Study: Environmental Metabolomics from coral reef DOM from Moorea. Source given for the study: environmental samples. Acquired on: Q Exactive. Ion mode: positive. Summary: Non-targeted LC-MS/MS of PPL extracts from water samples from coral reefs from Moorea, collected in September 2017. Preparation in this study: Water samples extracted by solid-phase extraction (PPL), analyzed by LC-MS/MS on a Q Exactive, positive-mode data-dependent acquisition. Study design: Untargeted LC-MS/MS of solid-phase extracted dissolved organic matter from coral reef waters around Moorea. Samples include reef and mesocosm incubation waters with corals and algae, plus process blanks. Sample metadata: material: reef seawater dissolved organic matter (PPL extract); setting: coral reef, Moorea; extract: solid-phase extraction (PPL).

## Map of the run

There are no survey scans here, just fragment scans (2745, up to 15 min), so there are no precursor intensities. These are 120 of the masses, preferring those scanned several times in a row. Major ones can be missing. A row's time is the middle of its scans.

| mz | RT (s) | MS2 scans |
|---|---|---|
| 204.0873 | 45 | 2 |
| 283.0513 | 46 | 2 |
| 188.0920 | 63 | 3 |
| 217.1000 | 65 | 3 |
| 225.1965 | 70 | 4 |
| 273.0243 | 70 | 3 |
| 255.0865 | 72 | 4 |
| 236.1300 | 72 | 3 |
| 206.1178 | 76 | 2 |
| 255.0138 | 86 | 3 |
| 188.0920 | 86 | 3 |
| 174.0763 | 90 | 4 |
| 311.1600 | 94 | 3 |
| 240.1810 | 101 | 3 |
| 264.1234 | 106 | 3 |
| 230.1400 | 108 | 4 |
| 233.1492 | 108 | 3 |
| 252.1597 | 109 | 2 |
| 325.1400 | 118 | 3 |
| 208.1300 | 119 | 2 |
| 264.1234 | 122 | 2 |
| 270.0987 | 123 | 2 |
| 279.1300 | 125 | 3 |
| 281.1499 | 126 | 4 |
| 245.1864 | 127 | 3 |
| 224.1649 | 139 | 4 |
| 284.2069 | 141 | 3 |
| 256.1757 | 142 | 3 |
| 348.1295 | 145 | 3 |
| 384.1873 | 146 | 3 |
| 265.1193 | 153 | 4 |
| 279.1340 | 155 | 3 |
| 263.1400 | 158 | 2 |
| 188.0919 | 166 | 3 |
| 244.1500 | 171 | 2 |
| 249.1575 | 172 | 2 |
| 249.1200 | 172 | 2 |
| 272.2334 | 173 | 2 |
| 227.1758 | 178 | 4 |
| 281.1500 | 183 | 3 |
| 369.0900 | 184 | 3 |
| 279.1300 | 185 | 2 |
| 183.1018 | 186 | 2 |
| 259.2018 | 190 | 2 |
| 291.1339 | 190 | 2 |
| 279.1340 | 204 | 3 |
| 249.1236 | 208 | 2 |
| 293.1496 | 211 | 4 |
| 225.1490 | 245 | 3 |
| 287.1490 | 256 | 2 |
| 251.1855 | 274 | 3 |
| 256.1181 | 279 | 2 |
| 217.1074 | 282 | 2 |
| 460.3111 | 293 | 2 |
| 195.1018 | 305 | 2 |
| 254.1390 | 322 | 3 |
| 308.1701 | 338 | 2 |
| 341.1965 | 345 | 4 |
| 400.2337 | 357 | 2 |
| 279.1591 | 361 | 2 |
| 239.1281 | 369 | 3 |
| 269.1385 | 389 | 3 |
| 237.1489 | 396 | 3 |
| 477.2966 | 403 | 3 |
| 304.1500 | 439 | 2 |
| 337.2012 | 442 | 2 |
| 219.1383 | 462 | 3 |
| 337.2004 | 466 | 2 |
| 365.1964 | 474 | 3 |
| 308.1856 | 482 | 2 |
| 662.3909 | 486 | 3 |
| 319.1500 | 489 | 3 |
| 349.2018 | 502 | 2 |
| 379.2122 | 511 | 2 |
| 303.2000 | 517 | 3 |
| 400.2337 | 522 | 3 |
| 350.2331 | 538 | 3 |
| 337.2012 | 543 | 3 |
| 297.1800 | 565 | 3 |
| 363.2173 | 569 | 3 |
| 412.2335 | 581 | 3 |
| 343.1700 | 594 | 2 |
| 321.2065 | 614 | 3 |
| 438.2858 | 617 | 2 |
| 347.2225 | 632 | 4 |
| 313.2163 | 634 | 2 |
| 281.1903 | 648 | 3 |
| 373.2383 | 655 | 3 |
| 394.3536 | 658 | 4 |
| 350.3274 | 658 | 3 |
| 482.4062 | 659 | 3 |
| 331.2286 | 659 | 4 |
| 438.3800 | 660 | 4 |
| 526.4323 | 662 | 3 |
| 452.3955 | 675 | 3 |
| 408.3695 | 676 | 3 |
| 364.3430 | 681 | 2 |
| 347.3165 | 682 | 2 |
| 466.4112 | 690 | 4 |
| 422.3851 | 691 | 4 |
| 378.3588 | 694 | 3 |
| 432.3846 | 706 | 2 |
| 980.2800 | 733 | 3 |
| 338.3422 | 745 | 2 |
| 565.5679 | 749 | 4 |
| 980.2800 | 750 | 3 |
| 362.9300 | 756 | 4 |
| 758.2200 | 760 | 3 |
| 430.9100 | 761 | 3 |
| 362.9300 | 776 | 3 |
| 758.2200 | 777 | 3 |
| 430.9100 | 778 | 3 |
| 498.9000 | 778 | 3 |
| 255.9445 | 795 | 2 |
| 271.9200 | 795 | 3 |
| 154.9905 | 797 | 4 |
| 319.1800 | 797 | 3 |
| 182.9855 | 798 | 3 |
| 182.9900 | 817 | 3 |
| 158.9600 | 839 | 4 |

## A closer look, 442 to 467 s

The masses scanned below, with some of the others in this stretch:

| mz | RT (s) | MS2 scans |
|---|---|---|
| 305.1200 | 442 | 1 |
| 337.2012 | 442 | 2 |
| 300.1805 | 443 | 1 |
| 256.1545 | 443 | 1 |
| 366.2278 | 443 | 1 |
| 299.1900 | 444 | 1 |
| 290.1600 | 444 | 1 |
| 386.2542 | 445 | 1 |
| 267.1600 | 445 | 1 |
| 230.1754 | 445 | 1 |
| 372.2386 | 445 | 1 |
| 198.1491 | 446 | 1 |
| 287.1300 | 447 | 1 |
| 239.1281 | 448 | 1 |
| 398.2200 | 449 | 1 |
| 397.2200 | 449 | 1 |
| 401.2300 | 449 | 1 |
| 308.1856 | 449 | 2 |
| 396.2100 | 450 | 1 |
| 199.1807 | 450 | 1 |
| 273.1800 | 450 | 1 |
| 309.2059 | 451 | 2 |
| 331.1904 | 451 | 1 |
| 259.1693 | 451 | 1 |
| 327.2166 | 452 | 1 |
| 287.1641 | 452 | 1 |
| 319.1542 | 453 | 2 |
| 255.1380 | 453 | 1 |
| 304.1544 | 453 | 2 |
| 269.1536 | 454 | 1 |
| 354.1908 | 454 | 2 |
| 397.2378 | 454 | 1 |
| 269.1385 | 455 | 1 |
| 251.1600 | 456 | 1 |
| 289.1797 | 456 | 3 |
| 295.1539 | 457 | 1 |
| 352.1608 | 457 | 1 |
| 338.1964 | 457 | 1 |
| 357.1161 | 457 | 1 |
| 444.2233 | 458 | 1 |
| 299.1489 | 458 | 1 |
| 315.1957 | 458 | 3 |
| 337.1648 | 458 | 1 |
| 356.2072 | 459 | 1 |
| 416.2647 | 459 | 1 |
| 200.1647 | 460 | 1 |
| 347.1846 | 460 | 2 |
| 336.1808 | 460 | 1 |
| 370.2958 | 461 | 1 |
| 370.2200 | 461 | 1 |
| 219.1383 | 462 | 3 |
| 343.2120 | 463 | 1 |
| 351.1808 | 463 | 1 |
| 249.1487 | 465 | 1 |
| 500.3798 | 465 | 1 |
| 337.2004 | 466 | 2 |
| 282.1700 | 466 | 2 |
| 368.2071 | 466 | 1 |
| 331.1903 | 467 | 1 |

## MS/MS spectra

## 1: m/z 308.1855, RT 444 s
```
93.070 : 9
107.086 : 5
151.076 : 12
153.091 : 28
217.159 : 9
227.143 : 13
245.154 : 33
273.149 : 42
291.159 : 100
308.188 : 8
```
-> Ion C17H26NO4+, likely [M+NH4]+ of C17H22O4; structure open. Estimated probability 0.99.
Assigned peaks: 308.188 = precursor; 291.159 = C17H23O4+ (NH3 lost); 273.149 = C17H21O3+ (H2O + NH3 lost); 245.154 = C16H21O2+ (CH5NO2 lost); 227.143 = C16H19O+; 217.159 = C15H21O+ (C2H5NO3 lost); 153.091 = C9H13O2+ (C8H13NO2 lost); 151.076 = C9H11O2+ (C8H15NO2 lost); 107.086 = C8H11+; 93.070 = C7H9+

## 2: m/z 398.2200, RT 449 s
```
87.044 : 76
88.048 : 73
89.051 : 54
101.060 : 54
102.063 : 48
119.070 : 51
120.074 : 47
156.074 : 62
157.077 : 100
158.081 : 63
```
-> By mass alone: 119.070 C5H11O3+, 101.060 C5H9O2+, 87.044 C4H7O2+. No formula scored well. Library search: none.

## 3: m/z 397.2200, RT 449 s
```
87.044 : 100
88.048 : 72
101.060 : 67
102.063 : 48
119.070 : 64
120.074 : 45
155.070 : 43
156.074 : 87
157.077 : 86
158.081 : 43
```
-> By mass alone: 155.070 C8H11O3+, 119.070 C5H11O3+, 101.060 C5H9O2+, 87.044 C4H7O2+. No formula scored well. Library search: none.

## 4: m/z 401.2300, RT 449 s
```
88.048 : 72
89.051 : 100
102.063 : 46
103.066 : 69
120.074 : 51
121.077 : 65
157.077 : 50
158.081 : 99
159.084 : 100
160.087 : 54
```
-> By mass alone: 160.087 C9H10N3+. No formula scored well. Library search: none.

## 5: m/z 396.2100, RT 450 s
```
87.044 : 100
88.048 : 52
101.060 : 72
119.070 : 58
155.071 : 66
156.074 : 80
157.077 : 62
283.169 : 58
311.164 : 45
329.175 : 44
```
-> By mass alone: 155.071 C8H11O3+, 119.070 C5H11O3+, 101.060 C5H9O2+, 87.044 C4H7O2+. No formula scored well. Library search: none.

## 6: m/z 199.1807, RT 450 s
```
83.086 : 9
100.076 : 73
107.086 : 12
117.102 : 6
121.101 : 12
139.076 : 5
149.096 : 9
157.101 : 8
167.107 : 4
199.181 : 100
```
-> Ion C11H23N2O+, likely [M+H]+ of C11H22N2O; structure open. Estimated probability 0.96.
Assigned peaks: 199.181 = precursor; 121.101 = C9H13+; 117.102 = C5H13N2O+ (C6H10 lost); 107.086 = C8H11+; 100.076 = C5H10NO+ (C6H13N lost); 83.086 = C6H11+ (C5H12N2O lost)

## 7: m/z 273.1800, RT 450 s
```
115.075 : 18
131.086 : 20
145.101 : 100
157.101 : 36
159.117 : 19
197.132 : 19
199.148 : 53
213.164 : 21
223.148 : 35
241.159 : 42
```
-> By mass alone: 115.075 C6H11O2+. No formula scored well. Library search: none.

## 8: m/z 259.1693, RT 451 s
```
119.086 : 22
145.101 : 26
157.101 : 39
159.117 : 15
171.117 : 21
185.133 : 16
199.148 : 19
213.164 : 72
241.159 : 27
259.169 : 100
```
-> Ion formula C17H23O2+; adduct and structure open. Estimated probability 1.00.
Assigned peaks: 259.169 = precursor; 241.159 = C17H21O+ (H2O lost); 213.164 = C16H21+ (CH2O2 lost); 199.148 = C15H19+ (C2H4O2 lost); 185.133 = C14H17+ (C3H6O2 lost); 171.117 = C13H15+ (C4H8O2 lost); 159.117 = C12H15+ (C5H8O2 lost); 157.101 = C12H13+ (C5H10O2 lost); 119.086 = C9H11+ (C8H12O2 lost)

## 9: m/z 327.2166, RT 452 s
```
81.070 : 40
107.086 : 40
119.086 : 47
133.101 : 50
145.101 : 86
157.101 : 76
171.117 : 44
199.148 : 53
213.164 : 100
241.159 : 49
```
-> Ion C18H31O5+, likely [M+H]+ of C18H30O5; structure open. Estimated probability 0.98.
Assigned peaks: 241.159 = C17H21O+; 213.164 = C16H21+; 199.148 = C15H19+; 171.117 = C13H15+; 157.101 = C12H13+; 133.101 = C10H13+ (C8H18O5 lost); 119.086 = C9H11+; 107.086 = C8H11+; 81.070 = C6H9+

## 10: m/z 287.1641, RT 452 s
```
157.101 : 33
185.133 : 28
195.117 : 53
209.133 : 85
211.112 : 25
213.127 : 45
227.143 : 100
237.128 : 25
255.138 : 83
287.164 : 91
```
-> Level 3: related to the [M+H-2H2O]+ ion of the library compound, COC(=O)C1=CC(O)C23OOC1CC2(C)CCC3C(C)C, with +C2H2 (+26.0157 Da). That gives C18H23O3+. The formula is firmer than the structure.
Assigned peaks: 287.164 = precursor; 255.138 = C17H19O2+ (CH4O lost); 237.128 = C17H17O+; 227.143 = C16H19O+ (C2H4O2 lost); 213.127 = C15H17O+ (C3H6O2 lost); 211.112 = C15H15O+ (C3H8O2 lost); 209.133 = C16H17+ (C2H6O3 lost); 185.133 = C14H17+ (C4H6O3 lost); 157.101 = C12H13+ (C6H10O3 lost)

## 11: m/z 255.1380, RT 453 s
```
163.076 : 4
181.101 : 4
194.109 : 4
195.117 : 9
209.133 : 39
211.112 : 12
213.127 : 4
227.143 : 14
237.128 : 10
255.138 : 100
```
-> Elutes with scan 1, and together they fit one molecule, C17H22O4, as [M+NH4]+ there and [M+H-2H2O]+ here. The ion is then C17H19O2+.
Assigned peaks: 255.138 = precursor; 237.128 = C17H17O+ (H2O lost); 227.143 = C16H19O+ (CO lost); 213.127 = C15H17O+ (C2H2O lost); 211.112 = C15H15O+ (C2H4O lost); 209.133 = C16H17+ (CH2O2 lost); 195.117 = C15H15+ (C2H4O2 lost); 194.109 = C15H14+•; 181.101 = C14H13+ (C3H6O2 lost); 163.076 = C10H11O2+ (C7H8 lost)

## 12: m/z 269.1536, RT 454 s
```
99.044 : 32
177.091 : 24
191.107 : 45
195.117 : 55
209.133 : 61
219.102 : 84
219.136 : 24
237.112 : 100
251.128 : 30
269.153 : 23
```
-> Best ion formula, uncertain: C18H21O2+.

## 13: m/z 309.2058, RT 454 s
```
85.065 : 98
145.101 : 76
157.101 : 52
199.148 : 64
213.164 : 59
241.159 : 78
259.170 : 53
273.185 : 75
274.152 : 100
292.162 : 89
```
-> Best ion formula, uncertain: C18H29O4+. A better scan would help confirm this. Estimated probability 0.77.
Assigned peaks: 273.185 = C18H25O2+ (2 H2O lost); 259.170 = C17H23O2+; 241.159 = C17H21O+; 213.164 = C16H21+; 199.148 = C15H19+; 157.101 = C12H13+; 85.065 = C5H9O+

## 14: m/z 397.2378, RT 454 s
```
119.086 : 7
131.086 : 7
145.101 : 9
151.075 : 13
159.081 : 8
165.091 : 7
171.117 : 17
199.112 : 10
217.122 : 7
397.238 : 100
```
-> Ion C25H33O4+, likely [M+H]+ of C25H32O4; structure open. Estimated probability 0.83.
Assigned peaks: 397.238 = precursor; 217.122 = C14H17O2+ (C11H16O2 lost); 199.112 = C14H15O+ (C11H18O3 lost); 171.117 = C13H15+; 165.091 = C10H13O2+; 159.081 = C11H11O+; 151.075 = C9H11O2+; 119.086 = C9H11+

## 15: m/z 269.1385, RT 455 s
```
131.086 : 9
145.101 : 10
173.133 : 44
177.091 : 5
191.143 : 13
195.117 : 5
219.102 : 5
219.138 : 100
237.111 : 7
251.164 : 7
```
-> Ion formula C14H21O5+; adduct and structure open.

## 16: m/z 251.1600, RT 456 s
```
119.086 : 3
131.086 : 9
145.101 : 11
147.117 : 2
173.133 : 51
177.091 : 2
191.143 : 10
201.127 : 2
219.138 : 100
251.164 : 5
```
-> No formula scored well. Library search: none.

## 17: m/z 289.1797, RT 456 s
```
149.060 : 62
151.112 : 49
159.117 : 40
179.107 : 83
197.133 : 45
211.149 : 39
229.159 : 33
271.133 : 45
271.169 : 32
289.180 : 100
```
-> Best ion formula, uncertain: C18H25O3+. Estimated probability 0.76.
Assigned peaks: 289.180 = precursor; 271.169 = C18H23O2+ (H2O lost); 229.159 = C16H21O+ (C2H4O2 lost); 211.149 = C16H19+ (C2H6O3 lost); 197.133 = C15H17+ (C3H8O3 lost); 179.107 = C11H15O2+ (C7H10O lost); 159.117 = C12H15+ (C6H10O3 lost); 151.112 = C10H15O+ (C8H10O2 lost); 149.060 = C9H9O2+ (C9H16O lost)

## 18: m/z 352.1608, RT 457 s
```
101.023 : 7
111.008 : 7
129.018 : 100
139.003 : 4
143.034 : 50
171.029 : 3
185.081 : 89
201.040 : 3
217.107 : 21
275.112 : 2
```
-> Tentatively CCCCOC(=O)COC(=O)CC(O)(CC(=O)OC)C(=O)OC or a related isomer (C14H22O9, [M+NH4]+). Estimated probability 0.53. Likely class: Carboxylic acids and derivatives.
Assigned peaks: 217.107 = C10H17O5+ (C4H9NO4 lost); 185.081 = C9H13O4+ (C5H13NO5 lost); 143.034 = C6H7O4+; 129.018 = C5H5O4+; 111.008 = C5H3O3+; 101.023 = C4H5O3+

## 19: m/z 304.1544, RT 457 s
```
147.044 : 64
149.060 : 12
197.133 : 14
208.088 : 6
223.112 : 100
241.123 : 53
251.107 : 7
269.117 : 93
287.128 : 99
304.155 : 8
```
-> Ion C17H22NO4+, likely [M+NH4]+ of C17H18O4; structure open. Estimated probability 0.96.
Assigned peaks: 304.155 = precursor; 287.128 = C17H19O4+ (NH3 lost); 269.117 = C17H17O3+ (H2O + NH3 lost); 251.107 = C17H15O2+ (2 H2O + NH3 lost); 241.123 = C16H17O2+ (CH5NO2 lost); 223.112 = C16H15O+; 197.133 = C15H17+ (C2H5NO4 lost); 149.060 = C9H9O2+ (C8H13NO2 lost); 147.044 = C9H7O2+ (C8H15NO2 lost)

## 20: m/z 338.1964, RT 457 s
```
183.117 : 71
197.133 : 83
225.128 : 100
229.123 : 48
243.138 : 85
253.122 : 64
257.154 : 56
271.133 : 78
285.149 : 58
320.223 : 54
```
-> Ion formula C18H28NO5+; adduct and structure open. Estimated probability 1.00.
Assigned peaks: 285.149 = C18H21O3+ (2 H2O + NH3 lost); 271.133 = C17H19O3+; 257.154 = C17H21O2+; 253.122 = C17H17O2+; 243.138 = C16H19O2+; 229.123 = C15H17O2+; 225.128 = C16H17O+; 197.133 = C15H17+; 183.117 = C14H15+

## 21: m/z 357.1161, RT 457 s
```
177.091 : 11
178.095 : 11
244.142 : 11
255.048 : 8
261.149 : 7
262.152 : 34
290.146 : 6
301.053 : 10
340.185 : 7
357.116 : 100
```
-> Comes out with scan 18, and together they fit one molecule, C14H22O9, as [M+NH4]+ there and [M+Na]+ here. So this ion is probably C14H22NaO9+.

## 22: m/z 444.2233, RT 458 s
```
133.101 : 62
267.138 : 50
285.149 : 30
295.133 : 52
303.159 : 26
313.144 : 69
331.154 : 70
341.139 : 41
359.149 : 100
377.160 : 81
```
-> Ion C21H34NO9+, likely [M+NH4]+ of C21H30O9; structure open. Estimated probability 0.99.
Assigned peaks: 377.160 = C20H25O7+; 359.149 = C20H23O6+; 341.139 = C20H21O5+; 331.154 = C19H23O5+; 313.144 = C19H21O4+; 303.159 = C18H23O4+; 295.133 = C19H19O3+; 285.149 = C18H21O3+; 267.138 = C18H19O2+; 133.101 = C10H13+

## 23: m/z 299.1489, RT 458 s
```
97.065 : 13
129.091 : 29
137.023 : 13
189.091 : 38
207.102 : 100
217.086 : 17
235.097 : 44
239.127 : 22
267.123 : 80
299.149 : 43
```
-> Ion C15H23O6+, likely [M+H]+ of C15H22O6; structure open. Estimated probability 0.88.
Assigned peaks: 299.149 = precursor; 267.123 = C14H19O5+ (CH4O lost); 239.127 = C13H19O4+ (C2H4O2 lost); 235.097 = C13H15O4+; 217.086 = C13H13O3+; 207.102 = C12H15O3+ (C3H8O3 lost); 189.091 = C12H13O2+; 137.023 = C7H5O3+ (C8H18O3 lost); 129.091 = C7H13O2+ (C8H10O4 lost); 97.065 = C6H9O+

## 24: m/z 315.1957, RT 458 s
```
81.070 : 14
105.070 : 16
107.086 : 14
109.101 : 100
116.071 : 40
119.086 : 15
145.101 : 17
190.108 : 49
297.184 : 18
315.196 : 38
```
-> Ion formula C20H27O3+; adduct and structure open. Estimated probability 0.99.
Assigned peaks: 315.196 = precursor; 119.086 = C9H11+ (C11H16O3 lost); 109.101 = C8H13+; 107.086 = C8H11+; 105.070 = C8H9+; 81.070 = C6H9+

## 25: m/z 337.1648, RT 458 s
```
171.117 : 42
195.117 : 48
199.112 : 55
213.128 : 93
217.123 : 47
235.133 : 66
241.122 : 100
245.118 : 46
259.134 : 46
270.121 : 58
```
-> Ion formula C18H25O6+; adduct and structure open. Estimated probability 1.00.
Assigned peaks: 259.134 = C16H19O3+ (C2H6O3 lost); 245.118 = C15H17O3+ (C3H8O3 lost); 241.122 = C16H17O2+; 235.133 = C14H19O3+ (C4H6O3 lost); 217.123 = C14H17O2+ (C4H8O4 lost); 213.128 = C15H17O+ (C3H8O5 lost); 199.112 = C14H15O+ (C4H10O5 lost); 195.117 = C15H15+; 171.117 = C13H15+ (C5H10O6 lost)

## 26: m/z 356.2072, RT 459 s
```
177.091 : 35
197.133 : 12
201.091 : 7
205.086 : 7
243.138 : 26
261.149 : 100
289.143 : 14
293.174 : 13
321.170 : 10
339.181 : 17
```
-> Ion C18H30NO6+, likely [M+NH4]+ of C18H26O6; structure open. Estimated probability 1.00.
Assigned peaks: 339.181 = C18H27O6+ (NH3 lost); 321.170 = C18H25O5+ (H2O + NH3 lost); 293.174 = C17H25O4+ (CH5NO2 lost); 289.143 = C17H21O4+; 261.149 = C16H21O3+; 243.138 = C16H19O2+; 197.133 = C15H17+; 177.091 = C11H13O2+ (C7H17NO4 lost)

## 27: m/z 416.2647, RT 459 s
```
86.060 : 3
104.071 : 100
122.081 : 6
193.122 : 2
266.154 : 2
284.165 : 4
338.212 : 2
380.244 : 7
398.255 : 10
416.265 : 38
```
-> Best ion formula, uncertain: C21H38NO7+. Estimated probability 0.63.
Assigned peaks: 416.265 = precursor; 398.255 = C21H36NO6+ (H2O lost); 380.244 = C21H34NO5+ (2 H2O lost); 284.165 = C18H22NO2+; 122.081 = C4H12NO3+; 104.071 = C4H10NO2+

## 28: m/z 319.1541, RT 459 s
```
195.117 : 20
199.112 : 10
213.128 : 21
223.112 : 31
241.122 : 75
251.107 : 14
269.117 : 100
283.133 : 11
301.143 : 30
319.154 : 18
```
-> Ion formula C18H23O5+; adduct and structure open. Estimated probability 1.00.
Assigned peaks: 319.154 = precursor; 301.143 = C18H21O4+ (H2O lost); 283.133 = C18H19O3+ (2 H2O lost); 269.117 = C17H17O3+; 251.107 = C17H15O2+; 241.122 = C16H17O2+ (C2H6O3 lost); 223.112 = C16H15O+; 213.128 = C15H17O+ (C3H6O4 lost); 199.112 = C14H15O+ (C4H8O4 lost); 195.117 = C15H15+ (C3H8O5 lost)

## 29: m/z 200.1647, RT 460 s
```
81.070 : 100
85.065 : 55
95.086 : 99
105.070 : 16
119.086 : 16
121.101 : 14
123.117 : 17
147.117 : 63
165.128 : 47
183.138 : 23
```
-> Ion formula C11H22NO2+; adduct and structure open. Estimated probability 0.96.
Assigned peaks: 183.138 = C11H19O2+ (NH3 lost); 165.128 = C11H17O+ (H2O + NH3 lost); 147.117 = C11H15+ (2 H2O + NH3 lost); 123.117 = C9H15+ (C2H7NO2 lost); 121.101 = C9H13+; 119.086 = C9H11+; 105.070 = C8H9+; 95.086 = C7H11+ (C4H11NO2 lost); 85.065 = C5H9O+ (C6H13NO lost); 81.070 = C6H9+ (C5H13NO2 lost)

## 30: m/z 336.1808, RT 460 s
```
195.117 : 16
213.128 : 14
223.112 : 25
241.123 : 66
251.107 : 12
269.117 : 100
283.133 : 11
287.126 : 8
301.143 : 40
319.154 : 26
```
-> Ion C18H26NO5+, likely [M+NH4]+ of C18H22O5; structure open. Estimated probability 1.00.
Assigned peaks: 319.154 = C18H23O5+ (NH3 lost); 301.143 = C18H21O4+ (H2O + NH3 lost); 283.133 = C18H19O3+ (2 H2O + NH3 lost); 269.117 = C17H17O3+; 251.107 = C17H15O2+; 241.123 = C16H17O2+; 223.112 = C16H15O+; 213.128 = C15H17O+ (C3H9NO4 lost); 195.117 = C15H15+

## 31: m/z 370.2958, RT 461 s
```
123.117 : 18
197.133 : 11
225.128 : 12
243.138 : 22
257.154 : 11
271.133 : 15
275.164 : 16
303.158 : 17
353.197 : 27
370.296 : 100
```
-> Best ion formula, uncertain: C21H40NO4+. A better scan would help confirm this. Much of the strong signal is not assigned to this ion.

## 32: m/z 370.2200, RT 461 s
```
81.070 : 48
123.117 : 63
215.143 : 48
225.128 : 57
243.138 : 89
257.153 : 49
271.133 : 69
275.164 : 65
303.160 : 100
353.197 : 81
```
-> Best ion formula, uncertain: C17H33NNaO6+. This ion alone may not settle the call. Estimated probability 0.57.
Assigned peaks: 275.164 = C17H23O3+; 243.138 = C16H19O2+; 215.143 = C15H19O+; 123.117 = C9H15+; 81.070 = C6H9+

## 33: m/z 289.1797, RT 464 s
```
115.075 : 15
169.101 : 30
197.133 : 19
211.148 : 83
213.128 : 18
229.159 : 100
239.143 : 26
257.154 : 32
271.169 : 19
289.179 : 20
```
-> Ion formula C18H25O3+; adduct and structure open. Estimated probability 1.00.
Assigned peaks: 289.179 = precursor; 271.169 = C18H23O2+ (H2O lost); 257.154 = C17H21O2+ (CH4O lost); 239.143 = C17H19O+; 229.159 = C16H21O+ (C2H4O2 lost); 213.128 = C15H17O+ (C3H8O2 lost); 211.148 = C16H19+ (C2H6O3 lost); 197.133 = C15H17+ (C3H8O3 lost); 169.101 = C13H13+ (C5H12O3 lost); 115.075 = C6H11O2+ (C12H14O lost)

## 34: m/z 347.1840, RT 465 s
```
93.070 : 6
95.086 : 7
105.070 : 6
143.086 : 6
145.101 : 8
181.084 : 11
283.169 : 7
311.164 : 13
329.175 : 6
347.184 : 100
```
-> Best ion formula, uncertain: C18H28NaO5+. A better scan would help confirm this. Estimated probability 0.76.
Assigned peaks: 347.184 = precursor; 181.084 = C8H14NaO3+ (C10H14O2 lost); 143.086 = C11H11+; 105.070 = C8H9+; 95.086 = C7H11+; 93.070 = C7H9+

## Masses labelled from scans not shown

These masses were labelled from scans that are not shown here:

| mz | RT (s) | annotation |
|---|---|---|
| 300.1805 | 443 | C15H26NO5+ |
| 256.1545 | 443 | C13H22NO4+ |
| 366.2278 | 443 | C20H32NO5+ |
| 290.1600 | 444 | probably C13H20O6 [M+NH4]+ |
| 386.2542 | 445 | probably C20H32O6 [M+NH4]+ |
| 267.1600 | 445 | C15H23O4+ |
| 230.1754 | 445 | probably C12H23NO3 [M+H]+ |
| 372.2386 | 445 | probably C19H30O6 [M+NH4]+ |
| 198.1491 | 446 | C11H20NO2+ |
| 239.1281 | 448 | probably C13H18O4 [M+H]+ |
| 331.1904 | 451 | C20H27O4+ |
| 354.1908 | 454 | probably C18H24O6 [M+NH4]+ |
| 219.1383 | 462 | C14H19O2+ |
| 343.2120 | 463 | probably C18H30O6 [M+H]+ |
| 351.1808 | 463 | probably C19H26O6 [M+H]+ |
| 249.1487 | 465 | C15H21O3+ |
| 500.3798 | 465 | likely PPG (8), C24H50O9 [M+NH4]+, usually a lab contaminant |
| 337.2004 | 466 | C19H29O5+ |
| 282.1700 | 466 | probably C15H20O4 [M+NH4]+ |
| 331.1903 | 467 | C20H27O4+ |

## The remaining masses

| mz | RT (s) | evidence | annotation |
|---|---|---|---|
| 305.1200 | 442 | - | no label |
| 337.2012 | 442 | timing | probably [M+H-H2O]+ of the molecule that gives 372.2386 (C19H30O6) |
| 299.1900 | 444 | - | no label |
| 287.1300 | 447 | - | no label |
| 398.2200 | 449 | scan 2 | no label |
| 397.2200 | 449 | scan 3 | no label |
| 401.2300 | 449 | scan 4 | no label |
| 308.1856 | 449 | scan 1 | probably C17H22O4 [M+NH4]+ |
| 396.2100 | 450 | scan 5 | no label |
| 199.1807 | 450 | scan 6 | probably C11H22N2O [M+H]+ |
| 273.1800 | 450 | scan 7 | no label |
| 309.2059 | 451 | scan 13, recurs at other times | tentatively C18H29O4+ (perhaps background, or a peak's tail) |
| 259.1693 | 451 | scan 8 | C17H23O2+ |
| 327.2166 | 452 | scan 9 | probably C18H30O5 [M+H]+ |
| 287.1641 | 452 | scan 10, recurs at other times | C18H23O3+ (perhaps background, or a peak's tail) |
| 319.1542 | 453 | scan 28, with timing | probably [M+H-H2O]+ of the molecule that gives 354.1908 (C18H24O6) |
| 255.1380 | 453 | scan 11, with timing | probably [M+H-2H2O]+ of the molecule that gives 308.1856 (C17H22O4) |
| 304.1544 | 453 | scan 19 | probably C17H18O4 [M+NH4]+ |
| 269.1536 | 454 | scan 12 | tentatively C18H21O2+ |
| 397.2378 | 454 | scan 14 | probably C25H32O4 [M+H]+ |
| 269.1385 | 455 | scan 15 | probably C14H21O5+ |
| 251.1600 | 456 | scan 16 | no label |
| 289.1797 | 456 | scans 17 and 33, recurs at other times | tentatively C18H25O3+ (perhaps background, or a peak's tail) |
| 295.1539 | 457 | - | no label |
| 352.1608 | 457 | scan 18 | tentatively CCCCOC(=O)COC(=O)CC(O)(CC(=O)OC)C(=O)OC or an isomer, C14H22O9 [M+NH4]+, usually a lab contaminant |
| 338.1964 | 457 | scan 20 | C18H28NO5+ |
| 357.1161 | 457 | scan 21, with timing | probably [M+Na]+ of the molecule that gives 352.1608 (tentatively CCCCOC(=O)COC(=O)CC(O)(CC(=O)OC)C(=O)OC or an isomer), usually a lab contaminant |
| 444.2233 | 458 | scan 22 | probably C21H30O9 [M+NH4]+ |
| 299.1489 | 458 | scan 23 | probably C15H22O6 [M+H]+ |
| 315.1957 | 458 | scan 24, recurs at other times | C20H27O3+ (perhaps background, or a peak's tail) |
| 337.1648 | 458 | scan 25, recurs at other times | C18H25O6+ (perhaps background, or a peak's tail) |
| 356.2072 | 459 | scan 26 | probably C18H26O6 [M+NH4]+ |
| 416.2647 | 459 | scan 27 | tentatively C21H38NO7+ |
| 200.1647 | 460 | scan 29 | C11H22NO2+ |
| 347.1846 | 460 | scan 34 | tentatively C18H28NaO5+ |
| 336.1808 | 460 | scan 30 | probably C18H22O5 [M+NH4]+ |
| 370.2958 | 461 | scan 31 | tentatively C21H40NO4+ (the spectrum may be mixed) |
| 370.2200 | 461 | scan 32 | tentatively C17H33NNaO6+ |
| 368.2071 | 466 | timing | probably [M+NH4]+ of the molecule that gives 351.1808 (C19H26O6) |

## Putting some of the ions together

- At 445 s, 2 masses probably come from one molecule, C19H30O6: 372.2386 [M+NH4]+ and 337.2012 [M+H-H2O]+.
- At 449 s, 2 masses probably come from one molecule, C17H22O4: 308.1856 [M+NH4]+ and 255.1380 [M+H-2H2O]+.
- At 454 s, 2 masses probably come from one molecule, C18H24O6: 354.1908 [M+NH4]+ and 319.1542 [M+H-H2O]+.
- At 457 s, 2 masses probably come from one molecule, tentatively CCCCOC(=O)COC(=O)CC(O)(CC(=O)OC)C(=O)OC or an isomer (C14H22O9), usually a lab contaminant: 352.1608 [M+NH4]+ and 357.1161 [M+Na]+.
- At 463 s, 2 masses probably come from one molecule, C19H26O6: 351.1808 [M+H]+ and 368.2071 [M+NH4]+.